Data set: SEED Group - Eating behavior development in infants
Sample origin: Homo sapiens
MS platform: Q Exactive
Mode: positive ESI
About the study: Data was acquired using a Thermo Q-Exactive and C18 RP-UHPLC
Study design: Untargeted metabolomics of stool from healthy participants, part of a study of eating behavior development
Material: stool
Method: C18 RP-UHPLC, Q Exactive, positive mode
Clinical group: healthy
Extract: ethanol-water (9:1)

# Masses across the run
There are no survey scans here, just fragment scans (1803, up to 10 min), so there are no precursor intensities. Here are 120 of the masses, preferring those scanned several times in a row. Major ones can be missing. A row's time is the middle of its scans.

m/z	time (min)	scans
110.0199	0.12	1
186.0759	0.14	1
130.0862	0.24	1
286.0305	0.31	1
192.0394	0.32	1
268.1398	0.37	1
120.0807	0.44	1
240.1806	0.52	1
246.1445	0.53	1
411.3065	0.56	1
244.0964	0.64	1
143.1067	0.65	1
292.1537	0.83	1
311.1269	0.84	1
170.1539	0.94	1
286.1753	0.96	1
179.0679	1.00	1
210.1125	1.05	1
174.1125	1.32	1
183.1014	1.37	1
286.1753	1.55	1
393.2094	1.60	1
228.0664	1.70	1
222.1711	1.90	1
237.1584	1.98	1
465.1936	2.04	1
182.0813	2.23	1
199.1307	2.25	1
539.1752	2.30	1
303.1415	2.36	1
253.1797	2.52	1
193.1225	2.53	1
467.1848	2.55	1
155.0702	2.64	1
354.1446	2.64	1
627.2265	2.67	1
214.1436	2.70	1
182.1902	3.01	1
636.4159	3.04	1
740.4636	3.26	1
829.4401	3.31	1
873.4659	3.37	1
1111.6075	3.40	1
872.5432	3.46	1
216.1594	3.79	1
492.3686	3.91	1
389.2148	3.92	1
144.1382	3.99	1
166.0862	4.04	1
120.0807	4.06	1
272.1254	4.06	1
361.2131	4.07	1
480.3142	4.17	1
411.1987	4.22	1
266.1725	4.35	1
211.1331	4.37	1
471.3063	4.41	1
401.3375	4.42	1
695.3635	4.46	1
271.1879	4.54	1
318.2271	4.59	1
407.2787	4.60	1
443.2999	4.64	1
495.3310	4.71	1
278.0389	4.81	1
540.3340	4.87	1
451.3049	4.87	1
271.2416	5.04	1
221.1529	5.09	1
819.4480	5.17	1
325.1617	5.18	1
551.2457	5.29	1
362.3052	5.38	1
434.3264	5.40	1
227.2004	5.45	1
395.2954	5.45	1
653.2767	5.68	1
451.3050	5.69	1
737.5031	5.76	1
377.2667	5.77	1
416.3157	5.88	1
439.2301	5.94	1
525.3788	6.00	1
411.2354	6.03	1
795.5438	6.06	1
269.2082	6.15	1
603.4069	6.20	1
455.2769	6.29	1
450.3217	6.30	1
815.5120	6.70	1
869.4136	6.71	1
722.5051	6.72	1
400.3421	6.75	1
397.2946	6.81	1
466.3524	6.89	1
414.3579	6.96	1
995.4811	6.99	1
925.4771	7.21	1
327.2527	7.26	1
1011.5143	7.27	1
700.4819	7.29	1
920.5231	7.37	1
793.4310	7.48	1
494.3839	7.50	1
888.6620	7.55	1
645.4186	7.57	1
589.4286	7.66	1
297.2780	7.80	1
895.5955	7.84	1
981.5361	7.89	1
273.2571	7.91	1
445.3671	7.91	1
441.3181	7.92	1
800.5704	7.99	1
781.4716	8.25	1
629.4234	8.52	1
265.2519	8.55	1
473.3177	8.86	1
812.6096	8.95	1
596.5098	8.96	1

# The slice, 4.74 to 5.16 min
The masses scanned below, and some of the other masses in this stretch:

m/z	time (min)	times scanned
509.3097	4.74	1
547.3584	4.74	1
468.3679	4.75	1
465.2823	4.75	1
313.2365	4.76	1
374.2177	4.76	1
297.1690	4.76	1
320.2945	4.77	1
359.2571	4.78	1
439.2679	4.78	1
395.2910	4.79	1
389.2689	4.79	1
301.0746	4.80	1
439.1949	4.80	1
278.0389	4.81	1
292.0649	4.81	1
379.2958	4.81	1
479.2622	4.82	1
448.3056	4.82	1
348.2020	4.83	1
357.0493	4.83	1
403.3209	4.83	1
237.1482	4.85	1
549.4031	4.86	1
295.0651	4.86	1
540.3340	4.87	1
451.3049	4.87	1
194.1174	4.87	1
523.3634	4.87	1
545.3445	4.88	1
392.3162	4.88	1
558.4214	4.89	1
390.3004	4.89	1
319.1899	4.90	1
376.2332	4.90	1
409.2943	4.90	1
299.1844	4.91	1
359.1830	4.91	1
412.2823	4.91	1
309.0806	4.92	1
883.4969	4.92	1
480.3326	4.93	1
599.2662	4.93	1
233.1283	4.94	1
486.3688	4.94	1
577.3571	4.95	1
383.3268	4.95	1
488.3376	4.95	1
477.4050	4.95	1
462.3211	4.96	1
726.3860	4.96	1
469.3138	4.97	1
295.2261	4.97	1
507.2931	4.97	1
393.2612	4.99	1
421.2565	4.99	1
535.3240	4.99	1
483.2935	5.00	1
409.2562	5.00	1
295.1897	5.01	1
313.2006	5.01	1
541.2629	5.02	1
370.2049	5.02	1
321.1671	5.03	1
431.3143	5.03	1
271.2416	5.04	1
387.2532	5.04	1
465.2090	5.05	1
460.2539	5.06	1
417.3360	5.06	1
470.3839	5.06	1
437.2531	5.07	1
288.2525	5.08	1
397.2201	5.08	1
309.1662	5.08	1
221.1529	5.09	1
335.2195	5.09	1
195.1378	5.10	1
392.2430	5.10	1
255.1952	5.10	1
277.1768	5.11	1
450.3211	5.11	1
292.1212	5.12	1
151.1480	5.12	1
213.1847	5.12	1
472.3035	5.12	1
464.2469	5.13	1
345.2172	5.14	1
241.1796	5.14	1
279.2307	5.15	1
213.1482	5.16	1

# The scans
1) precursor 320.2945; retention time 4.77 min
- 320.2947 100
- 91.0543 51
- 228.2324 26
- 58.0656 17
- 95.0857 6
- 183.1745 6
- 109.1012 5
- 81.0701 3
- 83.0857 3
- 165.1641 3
Likely formula C21H38NO ([M]+, ion C21H38NO+). Confidence 0.89. Likely class: Benzene and substituted derivatives.
Peak formulas, by exact mass: 320.2947 C21H38NO+ precursor; 228.2324 C14H30NO+ (C7H8 lost); 183.1745 C12H23O+; 165.1641 C12H21+; 109.1012 C8H13+; 95.0857 C7H11+; 91.0543 C7H7+; 83.0857 C6H11+; 81.0701 C6H9+; 58.0656 C3H8N+
Candidates for C21H38NO [M]+, with the chance of each: benzyl-(12-hydroxydodecyl)-dimethylazanium, C[N+](C)(CCCCCCCCCCCCO)Cc1ccccc1 (0.49); benzyl-(11-hydroxydodecyl)-dimethylazanium, CC(O)CCCCCCCCCC[N+](C)(C)Cc1ccccc1 (0.08); benzyl-(2-hydroxydodecyl)-dimethylazanium, CCCCCCCCCCC(O)C[N+](C)(C)Cc1ccccc1 (0.05); not listed (0.38)

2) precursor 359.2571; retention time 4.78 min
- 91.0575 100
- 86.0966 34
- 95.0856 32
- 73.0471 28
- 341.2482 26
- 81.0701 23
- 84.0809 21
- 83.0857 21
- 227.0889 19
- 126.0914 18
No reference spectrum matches. No formula scored well. Neutral losses: H2O to 341.2482. By mass alone: 95.0856 C7H11+, 86.0966 C5H12N+, 84.0809 C5H10N+, 83.0857 C6H11+, 81.0701 C6H9+. Commonly read as 86.0966 (leucine or isoleucine immonium), 84.0809 (lysine or pipecolate immonium), though other structures fit.

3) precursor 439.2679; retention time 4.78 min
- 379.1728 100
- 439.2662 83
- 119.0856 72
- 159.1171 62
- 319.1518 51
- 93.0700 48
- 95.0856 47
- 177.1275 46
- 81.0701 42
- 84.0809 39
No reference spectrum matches. No formula scored well. By mass alone: 159.1171 C12H15+, 119.0856 C9H11+, 95.0856 C7H11+, 93.0700 C7H9+, 84.0809 C5H10N+, 81.0701 C6H9+. Commonly read as 84.0809 (lysine or pipecolate immonium), though other structures fit.

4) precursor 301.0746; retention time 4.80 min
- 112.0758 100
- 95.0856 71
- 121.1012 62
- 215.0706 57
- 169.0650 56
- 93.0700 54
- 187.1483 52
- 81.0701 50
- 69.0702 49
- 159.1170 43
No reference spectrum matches. No formula scored well. By mass alone: 159.1170 C12H15+, 95.0856 C7H11+, 93.0700 C7H9+, 81.0701 C6H9+, 69.0702 C5H9+.

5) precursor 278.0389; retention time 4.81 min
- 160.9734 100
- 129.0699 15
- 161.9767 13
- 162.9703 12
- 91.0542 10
Likely inorganic or metal-containing ion. Confidence 0.80.

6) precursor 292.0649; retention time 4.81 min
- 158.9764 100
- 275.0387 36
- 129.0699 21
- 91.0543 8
C16H15Cl2N, seen as [M+H]+. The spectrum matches Norsertraline, NC1CCC(c2ccc(Cl)c(Cl)c2)c2ccccc21 (MSI level 2). Class: Benzenoids > Tetralins.
Peak formulas, by exact mass: 275.0387 C16H13Cl2+ (NH3 lost); 158.9764 C7H5Cl2+; 129.0699 C10H9+; 91.0543 C7H7+ benzyl/tropylium

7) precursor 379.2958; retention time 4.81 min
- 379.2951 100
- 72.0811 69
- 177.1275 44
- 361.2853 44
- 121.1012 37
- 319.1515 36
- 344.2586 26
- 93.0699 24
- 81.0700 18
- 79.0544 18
The ion is C22H39N2O3+. Confidence 0.98.
Peak formulas, by exact mass: 379.2951 C22H39N2O3+ precursor; 361.2853 C22H37N2O2+ (H2O lost); 344.2586 C22H34NO2+ (H2O + NH3 lost); 177.1275 C12H17O+; 93.0699 C7H9+; 81.0700 C6H9+; 79.0544 C6H7+; 72.0811 C4H10N+

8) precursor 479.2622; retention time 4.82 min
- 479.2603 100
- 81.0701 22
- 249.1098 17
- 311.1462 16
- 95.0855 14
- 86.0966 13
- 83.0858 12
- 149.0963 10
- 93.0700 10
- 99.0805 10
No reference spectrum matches. No formula scored well. By mass alone: 149.0963 C10H13O+, 95.0855 C7H11+, 93.0700 C7H9+, 86.0966 C5H12N+, 83.0858 C6H11+, 81.0701 C6H9+. Commonly read as 86.0966 (leucine or isoleucine immonium), though other structures fit.

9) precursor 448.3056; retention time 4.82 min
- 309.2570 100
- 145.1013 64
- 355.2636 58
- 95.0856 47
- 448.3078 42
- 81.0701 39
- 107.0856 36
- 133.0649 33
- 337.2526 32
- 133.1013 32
Best ion formula, uncertain: C26H42NO5+. Another ion of the same compound would help confirm this. Confidence 0.85.
Peak formulas, by exact mass: 448.3078 C26H42NO5+ precursor; 355.2636 C24H35O2+ (C2H7NO3 lost); 337.2526 C24H33O+; 309.2570 C23H33+; 145.1013 C11H13+; 133.1013 C10H13+; 133.0649 C9H9O+; 107.0856 C8H11+; 95.0856 C7H11+; 81.0701 C6H9+

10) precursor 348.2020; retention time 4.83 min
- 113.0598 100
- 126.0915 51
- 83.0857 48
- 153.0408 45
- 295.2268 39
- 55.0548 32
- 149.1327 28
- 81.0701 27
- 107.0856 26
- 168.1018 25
Best ion formula, uncertain: C16H30NO7+. A better scan would help confirm this. Confidence 0.88.
Peak formulas, by exact mass: 168.1018 C9H14NO2+; 149.1327 C11H17+; 113.0598 C6H9O2+; 107.0856 C8H11+; 83.0857 C6H11+; 81.0701 C6H9+; 55.0548 C4H7+

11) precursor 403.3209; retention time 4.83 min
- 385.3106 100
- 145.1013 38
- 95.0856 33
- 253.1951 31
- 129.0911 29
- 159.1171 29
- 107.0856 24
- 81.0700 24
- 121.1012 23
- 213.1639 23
Precursor ion composition C26H43O3+; no structure assigned.
Peak formulas, by exact mass: 385.3106 C26H41O2+ (H2O lost); 213.1639 C16H21+; 159.1171 C12H15+; 145.1013 C11H13+; 129.0911 C7H13O2+; 107.0856 C8H11+; 95.0856 C7H11+; 81.0700 C6H9+

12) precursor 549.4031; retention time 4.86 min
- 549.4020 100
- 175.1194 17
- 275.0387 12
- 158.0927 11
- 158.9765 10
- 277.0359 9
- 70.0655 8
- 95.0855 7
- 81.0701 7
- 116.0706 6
[M+H]+ of C30H52N4O5; probably Arg-UDCA, CC(CCC(=O)NC(CCCNC(=N)N)C(=O)O)C1CCC2C3C(O)CC4CC(O)CCC4(C)C3CCC12C or a near isomer. Confidence 0.73. Likely class: Steroids and steroid derivatives. A better scan would help confirm this.
Peak formulas, by exact mass: 549.4020 C30H53N4O5+ precursor; 175.1194 C6H15N4O2+; 158.0927 C6H12N3O2+; 116.0706 C5H10NO2+; 95.0855 C7H11+; 81.0701 C6H9+; 70.0655 C4H8N+
Candidates for C30H52N4O5 [M+H]+, with the chance of each: Arg-UDCA, CC(CCC(=O)NC(CCCNC(=N)N)C(=O)O)C1CCC2C3C(O)CC4CC(O)CCC4(C)C3CCC12C (0.40); Arg-HDCA, CC(CCC(=O)NC(CCCNC(=N)N)C(=O)O)C1CCC2C3CC(O)C4CC(O)CCC4(C)C3CCC12C (in silico) (0.03); not listed (0.57)

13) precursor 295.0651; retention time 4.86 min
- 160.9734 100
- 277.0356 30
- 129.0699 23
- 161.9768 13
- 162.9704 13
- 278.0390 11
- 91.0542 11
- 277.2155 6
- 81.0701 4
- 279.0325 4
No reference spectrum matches. No formula scored well. By mass alone: 129.0699 C10H9+, 91.0542 C7H7+.

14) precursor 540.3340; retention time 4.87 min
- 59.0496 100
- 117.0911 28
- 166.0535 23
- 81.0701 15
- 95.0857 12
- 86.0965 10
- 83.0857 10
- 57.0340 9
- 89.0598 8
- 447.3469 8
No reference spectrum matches. Tentative formulas, best first: C29H50NO6S+, score 0.72; C32H46NO6+, score 0.10. Top candidate: [M+H]+ of C29H49NO6S. If C29H50NO6S+: peaks explained: 447.3469 C28H47O4+, 166.0535 C5H12NO3S+, 117.0911 C6H13O2+, 95.0857 C7H11+, 86.0965 C5H12N+, 83.0857 C6H11+, 81.0701 C6H9+, 59.0496 C3H7O+, 57.0340 C3H5O+.

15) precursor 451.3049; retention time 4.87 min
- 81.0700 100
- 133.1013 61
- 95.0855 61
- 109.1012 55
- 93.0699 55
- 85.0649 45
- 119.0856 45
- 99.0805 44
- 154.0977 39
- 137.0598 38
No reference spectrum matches. No formula scored well. By mass alone: 133.1013 C10H13+, 119.0856 C9H11+, 109.1012 C8H13+, 95.0855 C7H11+, 93.0699 C7H9+, 85.0649 C5H9O+, 81.0700 C6H9+.

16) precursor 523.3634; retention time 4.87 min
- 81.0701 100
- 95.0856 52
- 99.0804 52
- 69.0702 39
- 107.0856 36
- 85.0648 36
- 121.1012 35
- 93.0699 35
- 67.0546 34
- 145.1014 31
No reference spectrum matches. No formula scored well. By mass alone: 145.1014 C11H13+, 107.0856 C8H11+, 95.0856 C7H11+, 93.0699 C7H9+, 81.0701 C6H9+, 69.0702 C5H9+, 67.0546 C5H7+.

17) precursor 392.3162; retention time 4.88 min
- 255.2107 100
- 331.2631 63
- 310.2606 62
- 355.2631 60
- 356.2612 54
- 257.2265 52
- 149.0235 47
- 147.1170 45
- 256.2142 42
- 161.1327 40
Best ion formula, uncertain: C24H42NO3+. Confidence 0.84.
Peak formulas, by exact mass: 331.2631 C22H35O2+ (C2H7NO lost); 257.2265 C19H29+; 161.1327 C12H17+; 149.0235 C8H5O3+; 147.1170 C11H15+

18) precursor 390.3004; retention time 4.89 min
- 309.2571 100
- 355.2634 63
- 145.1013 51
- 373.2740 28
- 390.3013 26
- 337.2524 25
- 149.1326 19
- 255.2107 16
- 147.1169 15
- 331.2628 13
The ion is C24H40NO3+. Confidence 0.98. Likely class: Steroids and steroid derivatives.
Peak formulas, by exact mass: 390.3013 C24H40NO3+ precursor; 373.2740 C24H37O3+ (NH3 lost); 355.2634 C24H35O2+ (H2O + NH3 lost); 337.2524 C24H33O+ (2 H2O + NH3 lost); 331.2628 C22H35O2+ (C2H5NO lost); 309.2571 C23H33+; 255.2107 C19H27+; 149.1326 C11H17+; 147.1169 C11H15+; 145.1013 C11H13+

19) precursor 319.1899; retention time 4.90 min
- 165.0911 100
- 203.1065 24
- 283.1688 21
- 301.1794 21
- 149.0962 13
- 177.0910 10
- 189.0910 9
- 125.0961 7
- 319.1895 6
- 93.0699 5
The ion is C19H27O4+. Confidence 1.00.
Peak formulas, by exact mass: 319.1895 C19H27O4+ precursor; 301.1794 C19H25O3+ (H2O lost); 283.1688 C19H23O2+ (2 H2O lost); 203.1065 C13H15O2+; 189.0910 C12H13O2+; 177.0910 C11H13O2+; 165.0911 C10H13O2+; 149.0962 C10H13O+; 125.0961 C8H13O+; 93.0699 C7H9+

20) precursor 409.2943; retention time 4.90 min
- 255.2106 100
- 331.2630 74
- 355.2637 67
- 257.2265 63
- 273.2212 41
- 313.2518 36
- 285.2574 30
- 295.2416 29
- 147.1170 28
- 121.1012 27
The ion is C24H41O5+. Confidence 0.92. Likely class: Steroids and steroid derivatives.
Peak formulas, by exact mass: 355.2637 C24H35O2+ (3 H2O lost); 331.2630 C22H35O2+ (C2H6O3 lost); 313.2518 C22H33O+; 295.2416 C22H31+; 285.2574 C21H33+; 273.2212 C19H29O+; 257.2265 C19H29+; 147.1170 C11H15+

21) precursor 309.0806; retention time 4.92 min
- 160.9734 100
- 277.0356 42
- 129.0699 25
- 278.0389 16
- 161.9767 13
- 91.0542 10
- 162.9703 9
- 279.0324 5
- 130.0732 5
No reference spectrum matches. No formula scored well. By mass alone: 129.0699 C10H9+, 91.0542 C7H7+.

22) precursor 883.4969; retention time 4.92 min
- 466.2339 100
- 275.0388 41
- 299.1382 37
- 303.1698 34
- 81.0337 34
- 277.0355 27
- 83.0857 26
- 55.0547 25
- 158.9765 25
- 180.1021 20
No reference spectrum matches. No formula scored well. By mass alone: 83.0857 C6H11+, 81.0337 C5H5O+, 55.0547 C4H7+.

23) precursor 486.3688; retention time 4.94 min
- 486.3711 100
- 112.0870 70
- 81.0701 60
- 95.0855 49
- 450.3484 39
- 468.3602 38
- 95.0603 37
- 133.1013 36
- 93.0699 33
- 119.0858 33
Likely formula C29H47N3O3 ([M+H]+, ion C29H48N3O3+). Confidence 0.74.
Peak formulas, by exact mass: 486.3711 C29H48N3O3+ precursor; 468.3602 C29H46N3O2+ (H2O lost); 450.3484 C29H44N3O+ (2 H2O lost); 133.1013 C10H13+; 119.0858 C9H11+; 112.0870 C5H10N3+; 95.0855 C7H11+; 95.0603 C5H7N2+; 93.0699 C7H9+; 81.0701 C6H9+

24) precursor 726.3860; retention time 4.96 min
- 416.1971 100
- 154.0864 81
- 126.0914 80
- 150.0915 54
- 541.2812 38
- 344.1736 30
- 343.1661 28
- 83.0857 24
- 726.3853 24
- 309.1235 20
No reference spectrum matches. No formula scored well. By mass alone: 154.0864 C8H12NO2+, 150.0915 C9H12NO+, 83.0857 C6H11+.

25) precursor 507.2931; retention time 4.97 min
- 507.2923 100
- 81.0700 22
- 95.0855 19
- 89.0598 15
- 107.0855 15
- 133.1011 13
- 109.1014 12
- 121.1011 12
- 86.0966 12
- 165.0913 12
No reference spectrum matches. Tentative formulas, best first: C23H43N2O10+, score 0.14. By mass alone: 133.1011 C10H13+, 109.1014 C8H13+, 107.0855 C8H11+, 95.0855 C7H11+, 89.0598 C4H9O2+, 86.0966 C5H12N+, 81.0700 C6H9+. Commonly read as 89.0598 (polyethylene glycol unit), 86.0966 (leucine or isoleucine immonium), though other structures fit.

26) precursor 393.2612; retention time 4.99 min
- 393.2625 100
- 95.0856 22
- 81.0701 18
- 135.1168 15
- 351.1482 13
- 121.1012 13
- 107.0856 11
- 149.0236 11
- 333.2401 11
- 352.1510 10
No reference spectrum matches. No formula scored well. Neutral losses: C2H4O2 to 333.2401. By mass alone: 135.1168 C10H15+, 107.0856 C8H11+, 95.0856 C7H11+, 81.0701 C6H9+.

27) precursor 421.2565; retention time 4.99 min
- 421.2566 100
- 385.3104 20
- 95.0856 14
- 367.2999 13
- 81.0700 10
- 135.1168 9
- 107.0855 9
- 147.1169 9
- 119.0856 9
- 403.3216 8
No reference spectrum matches. No formula scored well. By mass alone: 147.1169 C11H15+, 135.1168 C10H15+, 119.0856 C9H11+, 107.0855 C8H11+, 95.0856 C7H11+, 81.0700 C6H9+.

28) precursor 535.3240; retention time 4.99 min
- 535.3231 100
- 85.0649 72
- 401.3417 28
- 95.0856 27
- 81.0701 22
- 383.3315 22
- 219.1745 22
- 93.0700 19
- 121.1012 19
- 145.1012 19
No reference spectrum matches. No formula scored well. By mass alone: 145.1012 C11H13+, 95.0856 C7H11+, 93.0700 C7H9+, 85.0649 C5H9O+, 81.0701 C6H9+.

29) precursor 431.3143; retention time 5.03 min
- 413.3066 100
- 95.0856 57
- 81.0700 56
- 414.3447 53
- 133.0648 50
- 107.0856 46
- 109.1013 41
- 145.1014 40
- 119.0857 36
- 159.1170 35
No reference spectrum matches. No formula scored well. By mass alone: 159.1170 C12H15+, 145.1014 C11H13+, 119.0857 C9H11+, 109.1013 C8H13+, 107.0856 C8H11+, 95.0856 C7H11+, 81.0700 C6H9+.

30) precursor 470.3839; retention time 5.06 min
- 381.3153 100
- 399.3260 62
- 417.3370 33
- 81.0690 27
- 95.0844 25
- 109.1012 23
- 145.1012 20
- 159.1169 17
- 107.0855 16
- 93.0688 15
Likely formula C27H48O5 ([M+NH4]+, ion C27H52NO5+). Confidence 0.97. Likely class: Steroids and steroid derivatives.
Peak formulas, by exact mass: 417.3370 C27H45O3+ (2 H2O + NH3 lost); 399.3260 C27H43O2+; 381.3153 C27H41O+; 159.1169 C12H15+; 145.1012 C11H13+; 109.1012 C8H13+; 107.0855 C8H11+; 81.0690 C6H9+
Candidates for C27H48O5 [M+NH4]+, with the chance of each: 5beta-Bufol, CC(CCCC(C)(O)CO)C1CCC2C3C(O)CC4CC(O)CCC4(C)C3CC(O)C12C (0.09); 5alpha-cholestan-3beta,6alpha,8beta,15alpha,24S-triol, CC(C)C(O)CCC(C)C1CC(O)C2C1(C)CCC1C3(C)CCC(O)CC3C(O)CC12O (0.06); not listed (0.85)

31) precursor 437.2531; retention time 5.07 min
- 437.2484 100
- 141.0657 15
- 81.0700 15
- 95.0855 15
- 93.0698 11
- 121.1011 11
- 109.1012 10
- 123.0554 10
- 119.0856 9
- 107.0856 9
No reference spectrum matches. No formula scored well. By mass alone: 141.0657 C6H9N2O2+, 123.0554 C6H7N2O+, 119.0856 C9H11+, 109.1012 C8H13+, 107.0856 C8H11+, 95.0855 C7H11+, 93.0698 C7H9+, 81.0700 C6H9+.

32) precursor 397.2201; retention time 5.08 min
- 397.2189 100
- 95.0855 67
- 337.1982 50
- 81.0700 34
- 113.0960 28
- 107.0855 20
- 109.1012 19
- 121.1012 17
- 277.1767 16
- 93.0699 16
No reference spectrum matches. No formula scored well. Neutral losses: C2H4O2 to 337.1982. By mass alone: 109.1012 C8H13+, 107.0855 C8H11+, 95.0855 C7H11+, 93.0699 C7H9+, 81.0700 C6H9+.

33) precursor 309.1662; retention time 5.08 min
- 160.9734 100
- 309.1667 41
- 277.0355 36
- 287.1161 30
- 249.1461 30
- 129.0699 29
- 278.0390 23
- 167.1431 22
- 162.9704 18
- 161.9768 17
Best ion formula, uncertain: C15H26NaO5+. A better scan would help confirm this.

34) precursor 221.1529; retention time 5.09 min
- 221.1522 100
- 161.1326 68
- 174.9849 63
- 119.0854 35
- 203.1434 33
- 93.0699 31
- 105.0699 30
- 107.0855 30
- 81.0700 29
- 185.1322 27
The ion is C14H21O2+. Confidence 1.00.
Peak formulas, by exact mass: 221.1522 C14H21O2+ precursor; 203.1434 C14H19O+ (H2O lost); 185.1322 C14H17+ (2 H2O lost); 161.1326 C12H17+ (C2H4O2 lost); 119.0854 C9H11+; 107.0855 C8H11+; 105.0699 C8H9+; 93.0699 C7H9+; 81.0700 C6H9+

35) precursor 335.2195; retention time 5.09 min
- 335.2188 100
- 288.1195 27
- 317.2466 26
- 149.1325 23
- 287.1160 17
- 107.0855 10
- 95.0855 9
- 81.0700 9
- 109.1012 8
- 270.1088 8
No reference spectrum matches. No formula scored well. By mass alone: 149.1325 C11H17+, 109.1012 C8H13+, 107.0855 C8H11+, 95.0855 C7H11+, 81.0700 C6H9+.

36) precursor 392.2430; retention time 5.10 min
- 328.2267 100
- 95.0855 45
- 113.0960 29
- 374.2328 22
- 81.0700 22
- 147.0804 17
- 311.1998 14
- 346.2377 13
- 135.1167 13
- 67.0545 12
Likely formula C22H33NO5 ([M+H]+, ion C22H34NO5+). Confidence 0.82.
Peak formulas, by exact mass: 374.2328 C22H32NO4+ (H2O lost); 346.2377 C21H32NO3+ (CH2O2 lost); 328.2267 C21H30NO2+ (CH2O2 + H2O lost); 311.1998 C21H27O2+; 147.0804 C10H11O+; 135.1167 C10H15+; 113.0960 C7H13O+; 95.0855 C7H11+; 81.0700 C6H9+; 67.0545 C5H7+

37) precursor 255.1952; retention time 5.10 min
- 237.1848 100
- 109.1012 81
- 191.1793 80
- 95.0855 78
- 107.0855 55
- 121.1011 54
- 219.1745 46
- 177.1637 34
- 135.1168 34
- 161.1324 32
The ion is C15H27O3+. Confidence 1.00.
Peak formulas, by exact mass: 237.1848 C15H25O2+ (H2O lost); 219.1745 C15H23O+ (2 H2O lost); 191.1793 C14H23+ (CH2O2 + H2O lost); 177.1637 C13H21+ (C2H6O3 lost); 161.1324 C12H17+; 135.1168 C10H15+; 109.1012 C8H13+; 107.0855 C8H11+; 95.0855 C7H11+

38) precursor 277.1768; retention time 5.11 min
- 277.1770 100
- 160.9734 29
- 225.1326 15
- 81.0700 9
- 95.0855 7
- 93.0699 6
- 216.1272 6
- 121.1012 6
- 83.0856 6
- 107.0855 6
Likely formula C15H26O3 ([M+Na]+, ion C15H26NaO3+). A better scan would help confirm this. Confidence 0.82.
Peak formulas, by exact mass: 277.1770 C15H26NaO3+ precursor; 107.0855 C8H11+; 95.0855 C7H11+; 93.0699 C7H9+; 83.0856 C6H11+; 81.0700 C6H9+
Candidates for C15H26O3 [M+Na]+, with the chance of each: 6-Acetoxydihydrotheaspirane, CC(=O)OC1(C)CCCC(C)(C)C12CCC(C)O2 (0.38); not listed (0.62)

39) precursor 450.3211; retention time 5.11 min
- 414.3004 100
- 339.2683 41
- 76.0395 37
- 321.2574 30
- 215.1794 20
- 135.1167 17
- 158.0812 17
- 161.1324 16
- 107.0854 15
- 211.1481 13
[M+H]+ of C26H43NO5: Glycoursodeoxycholic acid, CC(CCC(=O)NCC(=O)O)C1CCC2C3C(O)CC4CC(O)CCC4(C)C3CCC12C, or an isomer much like it. Confidence 1.00. Likely class: Steroids and steroid derivatives.
Peak formulas, by exact mass: 414.3004 C26H40NO3+ (2 H2O lost); 339.2683 C24H35O+; 321.2574 C24H33+; 215.1794 C16H23+; 211.1481 C16H19+; 161.1324 C12H17+; 158.0812 C7H12NO3+; 135.1167 C10H15+; 107.0854 C8H11+; 76.0395 C2H6NO2+
Candidates for C26H43NO5 [M+H]+, with the chance of each: Glycoursodeoxycholic acid, CC(CCC(=O)NCC(=O)O)C1CCC2C3C(O)CC4CC(O)CCC4(C)C3CCC12C (0.36); glycodeoxycholic acid, CC(CCC(=O)NCC(=O)O)C1CCC2C3CCC4CC(O)CCC4(C)C3CC(O)C12C (0.10); Glycohyodeoxycholic acid, CC(CCC(=O)NCC(=O)O)C1CCC2C3CC(O)C4CC(O)CCC4(C)C3CCC12C (0.05); not listed (0.49)

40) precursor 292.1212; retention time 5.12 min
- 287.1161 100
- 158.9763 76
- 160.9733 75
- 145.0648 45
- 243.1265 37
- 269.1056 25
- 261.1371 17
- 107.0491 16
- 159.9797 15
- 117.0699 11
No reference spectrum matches. No formula scored well. By mass alone: 117.0699 C9H9+.

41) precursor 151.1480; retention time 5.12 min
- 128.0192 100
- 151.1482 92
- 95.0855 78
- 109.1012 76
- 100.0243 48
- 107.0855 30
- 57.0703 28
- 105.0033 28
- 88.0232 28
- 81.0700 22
The ion is C11H19+.

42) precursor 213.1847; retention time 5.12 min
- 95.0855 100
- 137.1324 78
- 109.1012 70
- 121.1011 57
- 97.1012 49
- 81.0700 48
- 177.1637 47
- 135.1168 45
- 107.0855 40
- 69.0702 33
Likely formula C13H24O2 ([M+H]+, ion C13H25O2+). Confidence 0.88.
Peak formulas, by exact mass: 177.1637 C13H21+ (2 H2O lost); 137.1324 C10H17+ (C3H8O2 lost); 135.1168 C10H15+; 109.1012 C8H13+; 107.0855 C8H11+; 97.1012 C7H13+; 95.0855 C7H11+; 81.0700 C6H9+; 69.0702 C5H9+

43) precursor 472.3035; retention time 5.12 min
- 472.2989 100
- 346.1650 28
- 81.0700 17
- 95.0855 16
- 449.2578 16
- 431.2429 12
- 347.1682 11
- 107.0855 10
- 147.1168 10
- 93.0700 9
Elutes with scan 39, and together they fit one molecule, C26H43NO5, as [M+H]+ there and [M+Na]+ here. Without that clue: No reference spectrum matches. Tentative formulas, best first: C28H42NO5+, score 0.56. If C28H42NO5+: peaks explained: 346.1650 C19H24NO5+, 147.1168 C11H15+, 107.0855 C8H11+, 95.0855 C7H11+, 93.0700 C7H9+, 81.0700 C6H9+.

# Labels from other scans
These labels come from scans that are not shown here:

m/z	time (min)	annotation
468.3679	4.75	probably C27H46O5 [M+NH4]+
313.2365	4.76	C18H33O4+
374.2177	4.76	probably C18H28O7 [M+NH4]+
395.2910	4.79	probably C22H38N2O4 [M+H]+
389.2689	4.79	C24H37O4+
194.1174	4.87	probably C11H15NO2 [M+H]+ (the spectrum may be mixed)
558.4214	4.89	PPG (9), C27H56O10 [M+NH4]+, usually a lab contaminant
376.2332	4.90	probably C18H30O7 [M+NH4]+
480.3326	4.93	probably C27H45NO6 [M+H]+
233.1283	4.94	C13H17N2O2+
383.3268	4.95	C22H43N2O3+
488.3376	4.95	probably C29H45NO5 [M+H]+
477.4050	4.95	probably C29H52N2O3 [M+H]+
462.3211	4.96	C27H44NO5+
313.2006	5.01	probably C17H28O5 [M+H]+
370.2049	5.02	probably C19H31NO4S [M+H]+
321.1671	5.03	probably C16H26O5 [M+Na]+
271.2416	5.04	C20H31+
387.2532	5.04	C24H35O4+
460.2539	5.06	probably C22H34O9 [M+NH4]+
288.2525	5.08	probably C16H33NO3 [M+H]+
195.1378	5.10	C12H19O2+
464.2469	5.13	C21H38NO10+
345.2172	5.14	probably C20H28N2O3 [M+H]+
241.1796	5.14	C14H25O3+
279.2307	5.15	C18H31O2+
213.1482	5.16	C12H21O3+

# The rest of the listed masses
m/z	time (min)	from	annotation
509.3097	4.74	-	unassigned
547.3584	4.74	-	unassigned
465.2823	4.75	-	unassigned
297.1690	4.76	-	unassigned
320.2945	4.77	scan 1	probably C21H38NO [M]+
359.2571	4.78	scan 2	unassigned
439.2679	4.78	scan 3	unassigned
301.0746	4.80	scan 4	unassigned
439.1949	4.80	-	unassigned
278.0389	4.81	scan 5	probably an inorganic or metal-containing ion
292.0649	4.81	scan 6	putatively Norsertraline, C16H15Cl2N [M+H]+
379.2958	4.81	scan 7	C22H39N2O3+
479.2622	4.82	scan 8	unassigned
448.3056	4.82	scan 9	tentatively C26H42NO5+
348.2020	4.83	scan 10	tentatively C16H30NO7+
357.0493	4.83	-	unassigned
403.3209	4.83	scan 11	C26H43O3+
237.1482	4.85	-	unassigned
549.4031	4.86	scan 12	likely Arg-UDCA or an isomer, C30H52N4O5 [M+H]+
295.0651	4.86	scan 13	unassigned
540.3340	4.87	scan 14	unassigned
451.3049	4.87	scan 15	unassigned
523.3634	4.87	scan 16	unassigned
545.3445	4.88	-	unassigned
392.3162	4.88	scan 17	tentatively C24H42NO3+
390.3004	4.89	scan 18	C24H40NO3+
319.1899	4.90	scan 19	C19H27O4+
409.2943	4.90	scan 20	C24H41O5+
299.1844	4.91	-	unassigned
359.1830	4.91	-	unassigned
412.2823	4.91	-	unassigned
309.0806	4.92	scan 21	unassigned
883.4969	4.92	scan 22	unassigned
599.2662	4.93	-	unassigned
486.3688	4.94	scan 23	probably C29H47N3O3 [M+H]+
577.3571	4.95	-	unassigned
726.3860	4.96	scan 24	unassigned
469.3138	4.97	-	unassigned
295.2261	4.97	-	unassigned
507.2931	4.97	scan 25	unassigned
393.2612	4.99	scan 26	unassigned
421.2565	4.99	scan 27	unassigned
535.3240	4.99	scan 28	unassigned
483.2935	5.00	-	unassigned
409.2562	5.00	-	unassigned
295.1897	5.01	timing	probably [M+H-H2O]+ of the molecule that gives 313.2006 (C17H28O5)
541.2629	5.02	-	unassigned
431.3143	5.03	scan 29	unassigned
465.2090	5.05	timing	probably [M+Na]+ of the molecule that gives 460.2539 (C22H34O9)
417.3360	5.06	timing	probably [M+H-2H2O]+ of the molecule that gives 470.3839 (C27H48O5)
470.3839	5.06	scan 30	probably C27H48O5 [M+NH4]+
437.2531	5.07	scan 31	unassigned
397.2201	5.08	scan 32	unassigned
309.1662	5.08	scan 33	tentatively C15H26NaO5+
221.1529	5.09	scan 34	C14H21O2+
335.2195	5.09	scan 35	unassigned
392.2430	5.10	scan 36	probably C22H33NO5 [M+H]+
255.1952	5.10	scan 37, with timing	probably [M+H]+ of the molecule that gives 277.1768 (C15H26O3)
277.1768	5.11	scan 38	probably C15H26O3 [M+Na]+
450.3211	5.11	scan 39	Glycoursodeoxycholic acid or an isomer, C26H43NO5 [M+H]+
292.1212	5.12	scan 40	unassigned
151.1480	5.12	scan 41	probably C11H19+
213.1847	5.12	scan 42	probably C13H24O2 [M+H]+
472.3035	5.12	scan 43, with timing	probably [M+Na]+ of the molecule that gives 450.3211 (Glycoursodeoxycholic acid or an isomer)

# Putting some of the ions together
- At 5.01 min, 2 masses probably come from one molecule, C17H28O5: 313.2006 [M+H]+ and 295.1897 [M+H-H2O]+.
- At 5.06 min, 2 masses probably come from one molecule, C22H34O9: 460.2539 [M+NH4]+ and 465.2090 [M+Na]+.
- At 5.06 min, 2 masses probably come from one molecule, C27H48O5: 470.3839 [M+NH4]+ and 417.3360 [M+H-2H2O]+.
- At 5.11 min, 2 masses probably come from one molecule, C15H26O3: 277.1768 [M+Na]+ and 255.1952 [M+H]+.
- At 5.11 min, 2 masses probably come from one molecule, Glycoursodeoxycholic acid or an isomer (C26H43NO5): 450.3211 [M+H]+ and 472.3035 [M+Na]+.